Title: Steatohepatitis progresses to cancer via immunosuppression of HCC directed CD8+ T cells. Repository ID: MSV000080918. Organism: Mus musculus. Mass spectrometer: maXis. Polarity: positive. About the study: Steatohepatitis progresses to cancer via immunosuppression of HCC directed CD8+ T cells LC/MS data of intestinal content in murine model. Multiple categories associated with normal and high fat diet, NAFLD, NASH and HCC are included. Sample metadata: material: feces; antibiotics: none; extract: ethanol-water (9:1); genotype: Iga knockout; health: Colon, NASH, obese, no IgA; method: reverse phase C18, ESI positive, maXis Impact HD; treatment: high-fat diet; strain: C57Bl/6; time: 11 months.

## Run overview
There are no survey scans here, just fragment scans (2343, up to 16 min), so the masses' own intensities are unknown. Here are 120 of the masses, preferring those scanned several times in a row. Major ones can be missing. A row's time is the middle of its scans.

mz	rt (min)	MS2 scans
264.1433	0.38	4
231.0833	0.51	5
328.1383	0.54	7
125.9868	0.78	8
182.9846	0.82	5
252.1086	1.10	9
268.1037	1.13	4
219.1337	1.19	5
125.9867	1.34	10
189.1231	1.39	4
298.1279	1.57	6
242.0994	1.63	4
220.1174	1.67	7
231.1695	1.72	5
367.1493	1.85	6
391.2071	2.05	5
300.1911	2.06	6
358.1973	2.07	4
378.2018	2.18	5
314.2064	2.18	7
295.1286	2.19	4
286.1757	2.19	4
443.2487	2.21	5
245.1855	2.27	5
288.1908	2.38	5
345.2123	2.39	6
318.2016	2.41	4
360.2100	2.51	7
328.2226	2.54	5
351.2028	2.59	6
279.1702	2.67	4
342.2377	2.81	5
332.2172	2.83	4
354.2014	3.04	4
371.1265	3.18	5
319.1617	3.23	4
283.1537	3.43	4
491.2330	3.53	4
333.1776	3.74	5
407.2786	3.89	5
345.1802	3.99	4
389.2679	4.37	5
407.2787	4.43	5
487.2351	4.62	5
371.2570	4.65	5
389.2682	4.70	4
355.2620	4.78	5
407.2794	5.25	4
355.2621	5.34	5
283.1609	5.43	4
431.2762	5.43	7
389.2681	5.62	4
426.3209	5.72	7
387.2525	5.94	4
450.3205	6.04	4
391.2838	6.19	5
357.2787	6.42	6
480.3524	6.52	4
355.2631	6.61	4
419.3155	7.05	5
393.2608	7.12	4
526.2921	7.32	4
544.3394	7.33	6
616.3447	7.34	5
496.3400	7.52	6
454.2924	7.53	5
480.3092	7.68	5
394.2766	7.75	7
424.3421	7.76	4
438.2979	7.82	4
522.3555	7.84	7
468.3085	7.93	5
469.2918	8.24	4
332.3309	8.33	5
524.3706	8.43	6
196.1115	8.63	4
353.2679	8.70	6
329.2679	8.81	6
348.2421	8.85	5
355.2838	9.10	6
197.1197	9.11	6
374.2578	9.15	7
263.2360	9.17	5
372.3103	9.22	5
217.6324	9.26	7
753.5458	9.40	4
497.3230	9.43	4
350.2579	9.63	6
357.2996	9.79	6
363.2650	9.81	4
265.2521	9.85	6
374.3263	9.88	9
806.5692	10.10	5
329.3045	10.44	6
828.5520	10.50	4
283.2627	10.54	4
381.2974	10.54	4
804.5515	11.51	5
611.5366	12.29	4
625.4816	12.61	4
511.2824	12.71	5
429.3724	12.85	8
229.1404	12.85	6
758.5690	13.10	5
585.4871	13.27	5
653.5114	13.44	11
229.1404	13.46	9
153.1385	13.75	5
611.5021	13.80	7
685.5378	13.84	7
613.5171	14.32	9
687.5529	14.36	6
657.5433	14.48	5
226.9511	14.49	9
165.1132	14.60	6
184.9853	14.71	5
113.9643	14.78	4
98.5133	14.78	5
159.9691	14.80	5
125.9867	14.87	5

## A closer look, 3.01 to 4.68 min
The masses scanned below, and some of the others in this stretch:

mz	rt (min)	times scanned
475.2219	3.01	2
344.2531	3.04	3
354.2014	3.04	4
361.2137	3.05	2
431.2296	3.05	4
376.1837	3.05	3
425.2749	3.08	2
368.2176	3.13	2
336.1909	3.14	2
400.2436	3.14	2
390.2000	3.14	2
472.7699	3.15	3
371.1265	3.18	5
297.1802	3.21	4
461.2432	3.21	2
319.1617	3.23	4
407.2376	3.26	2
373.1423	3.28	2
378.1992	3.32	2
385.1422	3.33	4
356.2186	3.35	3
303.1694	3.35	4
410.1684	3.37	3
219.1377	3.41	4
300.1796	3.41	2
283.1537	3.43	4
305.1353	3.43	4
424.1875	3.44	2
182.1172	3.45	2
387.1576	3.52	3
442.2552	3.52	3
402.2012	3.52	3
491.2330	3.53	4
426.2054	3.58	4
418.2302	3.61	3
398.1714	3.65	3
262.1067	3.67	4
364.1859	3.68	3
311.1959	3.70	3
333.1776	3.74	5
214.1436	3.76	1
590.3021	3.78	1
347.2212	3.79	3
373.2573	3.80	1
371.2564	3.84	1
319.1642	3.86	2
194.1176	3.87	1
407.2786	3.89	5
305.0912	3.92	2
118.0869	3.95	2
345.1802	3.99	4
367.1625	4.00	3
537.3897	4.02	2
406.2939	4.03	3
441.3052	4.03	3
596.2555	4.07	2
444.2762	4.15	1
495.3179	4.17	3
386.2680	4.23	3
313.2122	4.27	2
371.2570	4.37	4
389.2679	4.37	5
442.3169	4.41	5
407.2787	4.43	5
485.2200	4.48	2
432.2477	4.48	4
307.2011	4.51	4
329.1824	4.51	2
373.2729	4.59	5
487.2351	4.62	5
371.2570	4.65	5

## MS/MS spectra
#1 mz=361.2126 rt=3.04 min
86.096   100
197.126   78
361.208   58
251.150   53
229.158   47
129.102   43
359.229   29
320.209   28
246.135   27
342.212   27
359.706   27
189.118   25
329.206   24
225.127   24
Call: Low-mass fragments fit 129.102 C6H13N2O+, 86.096 C5H12N+. Possible markers: 86.096 (leucine or isoleucine immonium). Formula: undetermined. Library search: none.

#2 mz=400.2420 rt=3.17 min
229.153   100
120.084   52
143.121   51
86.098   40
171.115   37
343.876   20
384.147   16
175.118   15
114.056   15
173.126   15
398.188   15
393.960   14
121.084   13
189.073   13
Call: Formula: undetermined. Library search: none.

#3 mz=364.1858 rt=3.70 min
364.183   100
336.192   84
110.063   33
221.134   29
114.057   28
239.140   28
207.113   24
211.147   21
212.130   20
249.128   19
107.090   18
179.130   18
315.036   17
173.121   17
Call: Precursor loses CO to 336.192. Formula: undetermined. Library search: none.

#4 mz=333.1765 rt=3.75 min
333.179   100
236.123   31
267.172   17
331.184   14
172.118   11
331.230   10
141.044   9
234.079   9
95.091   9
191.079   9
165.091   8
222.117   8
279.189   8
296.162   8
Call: Tentative composition C16H26N2NaO4+. This scan alone may not settle the call.

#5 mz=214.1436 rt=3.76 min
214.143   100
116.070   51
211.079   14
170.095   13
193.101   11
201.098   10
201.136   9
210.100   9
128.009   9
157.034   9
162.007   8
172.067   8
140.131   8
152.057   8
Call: Tentative composition C11H20NO3+.

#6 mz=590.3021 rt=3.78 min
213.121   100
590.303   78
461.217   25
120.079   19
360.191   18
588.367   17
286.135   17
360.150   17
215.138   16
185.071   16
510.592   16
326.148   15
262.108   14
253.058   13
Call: Tentative composition C29H44N5O6S+. This scan alone may not settle the call. Confidence 0.65.
Structure candidates for C29H43N5O6S [M+H]+, most likely first: CSCCC(NC(=O)C(N)C(C)C)C(=O)NC(Cc1ccccc1)C(=O)N1CCCC1C(=O)N1CCCC1C(=O)O (in silico) 0.13 | other 0.87
Fragment ions: m/z 590.303 C29H44N5O6S+ precursor | m/z 461.217 C26H29N4O4+ | m/z 360.150 C17H22N5O2S+ | m/z 326.148 C10H24N5O5S+ | m/z 253.058 C11H11NO6+•

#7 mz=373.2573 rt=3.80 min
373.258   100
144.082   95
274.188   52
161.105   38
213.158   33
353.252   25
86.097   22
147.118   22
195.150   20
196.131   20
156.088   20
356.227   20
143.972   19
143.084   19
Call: Tentative composition C21H33N4O2+. This scan alone may not settle the call.

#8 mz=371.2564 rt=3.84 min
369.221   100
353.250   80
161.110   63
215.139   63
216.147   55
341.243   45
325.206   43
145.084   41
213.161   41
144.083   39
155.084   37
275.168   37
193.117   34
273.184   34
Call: Formula: undetermined. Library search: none.

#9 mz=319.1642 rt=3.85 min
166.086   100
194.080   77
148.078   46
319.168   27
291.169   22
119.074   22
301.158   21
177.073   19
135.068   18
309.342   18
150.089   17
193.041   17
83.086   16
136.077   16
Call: Tentative composition C17H23N2O4+.

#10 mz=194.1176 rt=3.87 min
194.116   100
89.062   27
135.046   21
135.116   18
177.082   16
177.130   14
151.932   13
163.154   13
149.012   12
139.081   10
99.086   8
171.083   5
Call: Tentative composition C11H16NO2+. This scan alone may not settle the call.

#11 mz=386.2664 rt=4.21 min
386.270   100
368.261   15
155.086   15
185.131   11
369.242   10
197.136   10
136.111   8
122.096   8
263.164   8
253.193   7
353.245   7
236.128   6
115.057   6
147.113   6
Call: Tentative composition C24H36NO3+. This scan alone may not settle the call.

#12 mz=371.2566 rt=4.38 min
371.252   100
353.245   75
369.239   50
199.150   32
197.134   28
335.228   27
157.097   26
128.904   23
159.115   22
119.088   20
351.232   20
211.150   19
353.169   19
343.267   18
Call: Low-mass fragments fit 157.097 C7H13N2O2+. Formula: undetermined. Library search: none.

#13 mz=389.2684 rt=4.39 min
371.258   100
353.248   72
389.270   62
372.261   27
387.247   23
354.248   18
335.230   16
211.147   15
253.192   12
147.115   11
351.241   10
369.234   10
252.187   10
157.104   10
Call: Ion formula C24H37O4+; adduct and structure open. This scan alone may not settle the call. Confidence 0.96.
Structure candidates for C24H36O4 [M+H]+, most likely first: 3,12-Diketocholanic acid, CC(CCC(=O)O)C1CCC2C3CCC4CC(=O)CCC4(C)C3CC(=O)C12C 0.30 | 7alpha-hydroxy-3-oxochol-4-en-24-oate, CC(CCC(=O)O)C1CCC2C3C(O)CC4=CC(=O)CCC4(C)C3CCC12C 0.03 | 3,7-Diketocholanic acid, CC(CCC(=O)O)C1CCC2C3C(=O)CC4CC(=O)CCC4(C)C3CCC12C 0.03 | 3,11-Dioxo-5beta-cholan-24-oic Acid, CC(CCC(=O)O)C1CCC2C3CCC4CC(=O)CCC4(C)C3C(=O)CC12C 0.03 | other 0.61
Fragment ions: m/z 389.270 C24H37O4+ precursor | m/z 371.258 C24H35O3+ loss of H2O | m/z 353.248 C24H33O2+ loss of 2 H2O | m/z 252.187 C19H24+• | m/z 211.147 C16H19+

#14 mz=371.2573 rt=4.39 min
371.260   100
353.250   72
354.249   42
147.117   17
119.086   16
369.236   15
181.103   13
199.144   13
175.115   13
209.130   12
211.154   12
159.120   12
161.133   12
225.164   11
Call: Tentative composition C24H35O3+. May be an in-source fragment.

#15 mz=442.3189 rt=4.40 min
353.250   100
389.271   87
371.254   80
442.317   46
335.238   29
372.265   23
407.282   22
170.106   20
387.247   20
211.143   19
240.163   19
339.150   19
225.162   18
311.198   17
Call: Precursor loses H2O + NH3 to 407.282. Formula: undetermined. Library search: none.

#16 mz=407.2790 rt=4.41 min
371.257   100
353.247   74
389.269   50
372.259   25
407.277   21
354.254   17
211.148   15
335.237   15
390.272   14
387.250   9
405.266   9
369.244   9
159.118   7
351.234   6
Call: [M+H]+ of C24H38O5; a weak lead is 3-Dehydrocholic acid, CC(CCC(=O)O)C1CCC2C3C(O)CC4CC(=O)CCC4(C)C3CC(O)C12C or something close to it. Confidence 0.53. Likely class: Steroids and steroid derivatives.
Structure candidates for C24H38O5 [M+H]+, most likely first: 3-Dehydrocholic acid, CC(CCC(=O)O)C1CCC2C3C(O)CC4CC(=O)CCC4(C)C3CC(O)C12C 0.25 | other 0.75
Fragment ions: m/z 407.277 C24H39O5+ precursor | m/z 389.269 C24H37O4+ loss of H2O | m/z 371.257 C24H35O3+ loss of 2 H2O | m/z 354.254 C24H34O2+• | m/z 353.247 C24H33O2+ loss of 3 H2O | m/z 335.237 C24H31O+ | m/z 211.148 C16H19+ | m/z 159.118 C12H15+

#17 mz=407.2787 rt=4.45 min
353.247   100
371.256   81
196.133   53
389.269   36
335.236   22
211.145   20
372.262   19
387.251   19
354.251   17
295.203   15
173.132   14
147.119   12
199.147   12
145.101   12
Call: Ion formula C24H39O5+; adduct and structure open. This scan alone may not settle the call.

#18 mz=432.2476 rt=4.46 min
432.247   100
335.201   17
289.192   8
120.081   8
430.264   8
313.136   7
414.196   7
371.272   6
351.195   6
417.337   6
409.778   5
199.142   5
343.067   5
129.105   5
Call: Tentative composition C21H35N3NaO5+. This scan alone may not settle the call.

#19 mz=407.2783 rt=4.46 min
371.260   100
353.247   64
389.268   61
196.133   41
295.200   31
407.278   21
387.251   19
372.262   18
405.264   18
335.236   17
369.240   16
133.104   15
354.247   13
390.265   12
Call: Ion formula C24H39O5+; adduct and structure open. This scan alone may not settle the call. Confidence 0.98.
Fragment ions: m/z 407.278 C24H39O5+ precursor | m/z 389.268 C24H37O4+ loss of H2O | m/z 371.260 C24H35O3+ loss of 2 H2O | m/z 353.247 C24H33O2+ loss of 3 H2O | m/z 335.236 C24H31O+

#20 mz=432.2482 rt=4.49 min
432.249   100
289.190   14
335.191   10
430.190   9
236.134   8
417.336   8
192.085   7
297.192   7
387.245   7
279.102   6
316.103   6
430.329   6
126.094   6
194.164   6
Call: Tentative composition C21H35N3NaO5+. This scan alone may not settle the call.

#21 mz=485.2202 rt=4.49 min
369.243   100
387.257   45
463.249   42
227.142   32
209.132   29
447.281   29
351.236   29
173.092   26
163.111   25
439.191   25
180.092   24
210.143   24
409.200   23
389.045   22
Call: Ion formula C24H37O8S+; adduct and structure open. This scan alone may not settle the call.

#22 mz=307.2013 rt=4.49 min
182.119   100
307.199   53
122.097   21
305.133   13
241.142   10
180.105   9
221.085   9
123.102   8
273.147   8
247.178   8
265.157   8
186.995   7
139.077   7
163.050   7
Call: Low-mass fragments fit 122.097 C8H12N+. Formula: undetermined. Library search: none.

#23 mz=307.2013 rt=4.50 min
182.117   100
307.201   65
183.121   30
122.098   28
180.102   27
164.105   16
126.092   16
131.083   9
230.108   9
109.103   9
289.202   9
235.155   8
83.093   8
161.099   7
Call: Tentative composition C17H27N2O3+. Confidence 0.54.
Fragment ions: m/z 307.201 C17H27N2O3+ precursor | m/z 182.117 C10H16NO2+ | m/z 180.102 C10H14NO2+ | m/z 126.092 C7H12NO+

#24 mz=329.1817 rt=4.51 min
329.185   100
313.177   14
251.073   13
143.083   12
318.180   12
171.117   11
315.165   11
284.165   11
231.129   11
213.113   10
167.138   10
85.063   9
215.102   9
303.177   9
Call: Tentative composition C17H26N2NaO3+. Another ion of the same compound would help confirm this.

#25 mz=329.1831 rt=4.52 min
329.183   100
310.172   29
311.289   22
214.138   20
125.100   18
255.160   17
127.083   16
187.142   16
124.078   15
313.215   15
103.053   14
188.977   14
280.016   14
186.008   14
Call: Tentative composition C17H26N2NaO3+. Another ion of the same compound would help confirm this. Much of the strong signal is not assigned to this ion.

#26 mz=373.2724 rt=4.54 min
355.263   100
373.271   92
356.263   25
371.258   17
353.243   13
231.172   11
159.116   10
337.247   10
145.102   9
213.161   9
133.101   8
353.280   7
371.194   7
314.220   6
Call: Precursor loses H2O to 355.263. Tentative formulas, best first: C24H37O3+ 0.90. Under C24H37O3+: fragment formulas: 355.263 C24H35O2+, 159.116 C12H15+, 133.101 C10H13+. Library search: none.

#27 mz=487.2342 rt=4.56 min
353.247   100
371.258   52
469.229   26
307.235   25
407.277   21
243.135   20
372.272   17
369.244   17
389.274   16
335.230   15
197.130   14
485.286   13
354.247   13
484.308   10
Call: Tentative composition C24H39O8S+. This scan alone may not settle the call.

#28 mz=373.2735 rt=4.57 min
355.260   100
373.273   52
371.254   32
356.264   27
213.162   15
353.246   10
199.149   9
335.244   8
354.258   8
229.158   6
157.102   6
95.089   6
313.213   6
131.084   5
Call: Ion formula C24H37O3+; adduct and structure open.

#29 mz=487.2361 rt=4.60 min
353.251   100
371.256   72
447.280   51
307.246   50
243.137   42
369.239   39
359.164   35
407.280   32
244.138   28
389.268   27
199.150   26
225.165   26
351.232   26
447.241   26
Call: Tentative composition C24H39O8S+. This scan alone may not settle the call.

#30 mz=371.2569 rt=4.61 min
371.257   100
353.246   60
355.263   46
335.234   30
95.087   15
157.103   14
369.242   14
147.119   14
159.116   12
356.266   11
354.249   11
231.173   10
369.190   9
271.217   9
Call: Ion formula C24H35O3+; adduct and structure open.

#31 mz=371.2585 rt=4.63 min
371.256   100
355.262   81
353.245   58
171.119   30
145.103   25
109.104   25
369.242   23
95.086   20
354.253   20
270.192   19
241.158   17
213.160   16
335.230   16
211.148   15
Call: Tentative composition C24H35O3+.

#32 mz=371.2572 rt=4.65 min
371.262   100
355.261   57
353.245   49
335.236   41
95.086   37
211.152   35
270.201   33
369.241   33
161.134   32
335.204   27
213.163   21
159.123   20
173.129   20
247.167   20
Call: Precursor loses 2 H2O to 335.236. Low-mass fragments fit 95.086 C7H11+. Formula: undetermined. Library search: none.

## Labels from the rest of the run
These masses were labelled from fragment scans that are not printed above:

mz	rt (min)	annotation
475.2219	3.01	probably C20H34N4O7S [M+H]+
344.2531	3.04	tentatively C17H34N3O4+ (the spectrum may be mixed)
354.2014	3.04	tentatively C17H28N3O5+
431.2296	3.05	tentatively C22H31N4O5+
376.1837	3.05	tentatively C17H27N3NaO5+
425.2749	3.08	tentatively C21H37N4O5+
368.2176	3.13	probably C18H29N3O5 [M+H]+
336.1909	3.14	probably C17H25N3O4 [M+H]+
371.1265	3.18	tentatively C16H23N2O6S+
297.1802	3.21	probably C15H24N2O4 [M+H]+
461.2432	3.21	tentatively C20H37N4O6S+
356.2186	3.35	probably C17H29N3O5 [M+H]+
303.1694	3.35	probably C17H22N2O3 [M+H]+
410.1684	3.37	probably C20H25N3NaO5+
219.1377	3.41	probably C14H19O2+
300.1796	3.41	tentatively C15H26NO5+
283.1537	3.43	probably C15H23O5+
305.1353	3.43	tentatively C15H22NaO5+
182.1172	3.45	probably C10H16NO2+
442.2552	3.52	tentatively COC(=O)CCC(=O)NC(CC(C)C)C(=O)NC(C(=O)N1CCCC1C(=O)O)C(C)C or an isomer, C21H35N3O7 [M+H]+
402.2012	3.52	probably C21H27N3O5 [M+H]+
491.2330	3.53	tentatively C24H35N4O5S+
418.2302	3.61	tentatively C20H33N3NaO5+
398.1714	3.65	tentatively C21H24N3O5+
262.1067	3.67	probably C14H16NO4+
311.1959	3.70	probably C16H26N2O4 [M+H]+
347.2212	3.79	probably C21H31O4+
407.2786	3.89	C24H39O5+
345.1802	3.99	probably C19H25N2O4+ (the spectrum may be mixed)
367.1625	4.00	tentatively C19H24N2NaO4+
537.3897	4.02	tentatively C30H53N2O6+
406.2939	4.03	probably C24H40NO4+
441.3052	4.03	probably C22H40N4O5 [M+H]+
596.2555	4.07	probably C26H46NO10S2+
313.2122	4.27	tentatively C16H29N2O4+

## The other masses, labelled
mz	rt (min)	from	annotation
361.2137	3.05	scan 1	not assigned
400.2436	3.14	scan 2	not assigned
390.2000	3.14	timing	probably [M+Na]+ of the molecule that gives 368.2176 (C18H29N3O5)
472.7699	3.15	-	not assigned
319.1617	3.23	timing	probably [M+Na]+ of the molecule that gives 297.1802 (C15H24N2O4)
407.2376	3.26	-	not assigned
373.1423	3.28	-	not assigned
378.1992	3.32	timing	probably [M+Na]+ of the molecule that gives 356.2186 (C17H29N3O5)
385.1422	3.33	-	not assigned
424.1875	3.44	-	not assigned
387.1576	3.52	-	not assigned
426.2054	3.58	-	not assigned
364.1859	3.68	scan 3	not assigned
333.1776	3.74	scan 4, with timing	probably [M+Na]+ of the molecule that gives 311.1959 (C16H26N2O4)
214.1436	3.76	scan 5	tentatively C11H20NO3+
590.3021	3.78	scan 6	tentatively C29H44N5O6S+
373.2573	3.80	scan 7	tentatively C21H33N4O2+
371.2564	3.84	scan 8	not assigned
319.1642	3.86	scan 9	tentatively C17H23N2O4+
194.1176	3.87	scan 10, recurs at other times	tentatively C11H16NO2+ (perhaps background, or a peak's tail)
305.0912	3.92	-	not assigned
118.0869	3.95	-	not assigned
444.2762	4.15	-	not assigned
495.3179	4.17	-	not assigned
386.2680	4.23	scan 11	tentatively C24H36NO3+
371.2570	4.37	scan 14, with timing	probably [M+H-2H2O]+ of the molecule that gives 407.2787 (tentatively 3-Dehydrocholic acid or an isomer)
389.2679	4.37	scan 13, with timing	probably [M+H-H2O]+ of the molecule that gives 407.2787 (tentatively 3-Dehydrocholic acid or an isomer)
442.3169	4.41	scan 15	not assigned
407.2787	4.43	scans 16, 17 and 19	tentatively 3-Dehydrocholic acid or an isomer, C24H38O5 [M+H]+
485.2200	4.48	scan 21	probably C24H37O8S+
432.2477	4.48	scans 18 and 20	tentatively C21H35N3NaO5+
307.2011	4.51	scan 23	tentatively C17H27N2O3+
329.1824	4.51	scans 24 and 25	tentatively C17H26N2NaO3+
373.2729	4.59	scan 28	probably C24H37O3+
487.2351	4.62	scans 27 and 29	tentatively C24H39O8S+
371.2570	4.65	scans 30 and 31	probably C24H35O3+

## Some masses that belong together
- At 3.13 min, 2 masses probably come from one molecule, C18H29N3O5: 368.2176 [M+H]+ and 390.2000 [M+Na]+.
- At 3.21 min, 2 masses probably come from one molecule, C15H24N2O4: 297.1802 [M+H]+ and 319.1617 [M+Na]+.
- At 3.35 min, 2 masses probably come from one molecule, C17H29N3O5: 356.2186 [M+H]+ and 378.1992 [M+Na]+.
- At 3.70 min, 2 masses probably come from one molecule, C16H26N2O4: 311.1959 [M+H]+ and 333.1776 [M+Na]+.
- At 4.43 min, 3 masses probably come from one molecule, tentatively 3-Dehydrocholic acid or an isomer (C24H38O5): 407.2787 [M+H]+, 389.2679 [M+H-H2O]+ and 371.2570 [M+H-2H2O]+.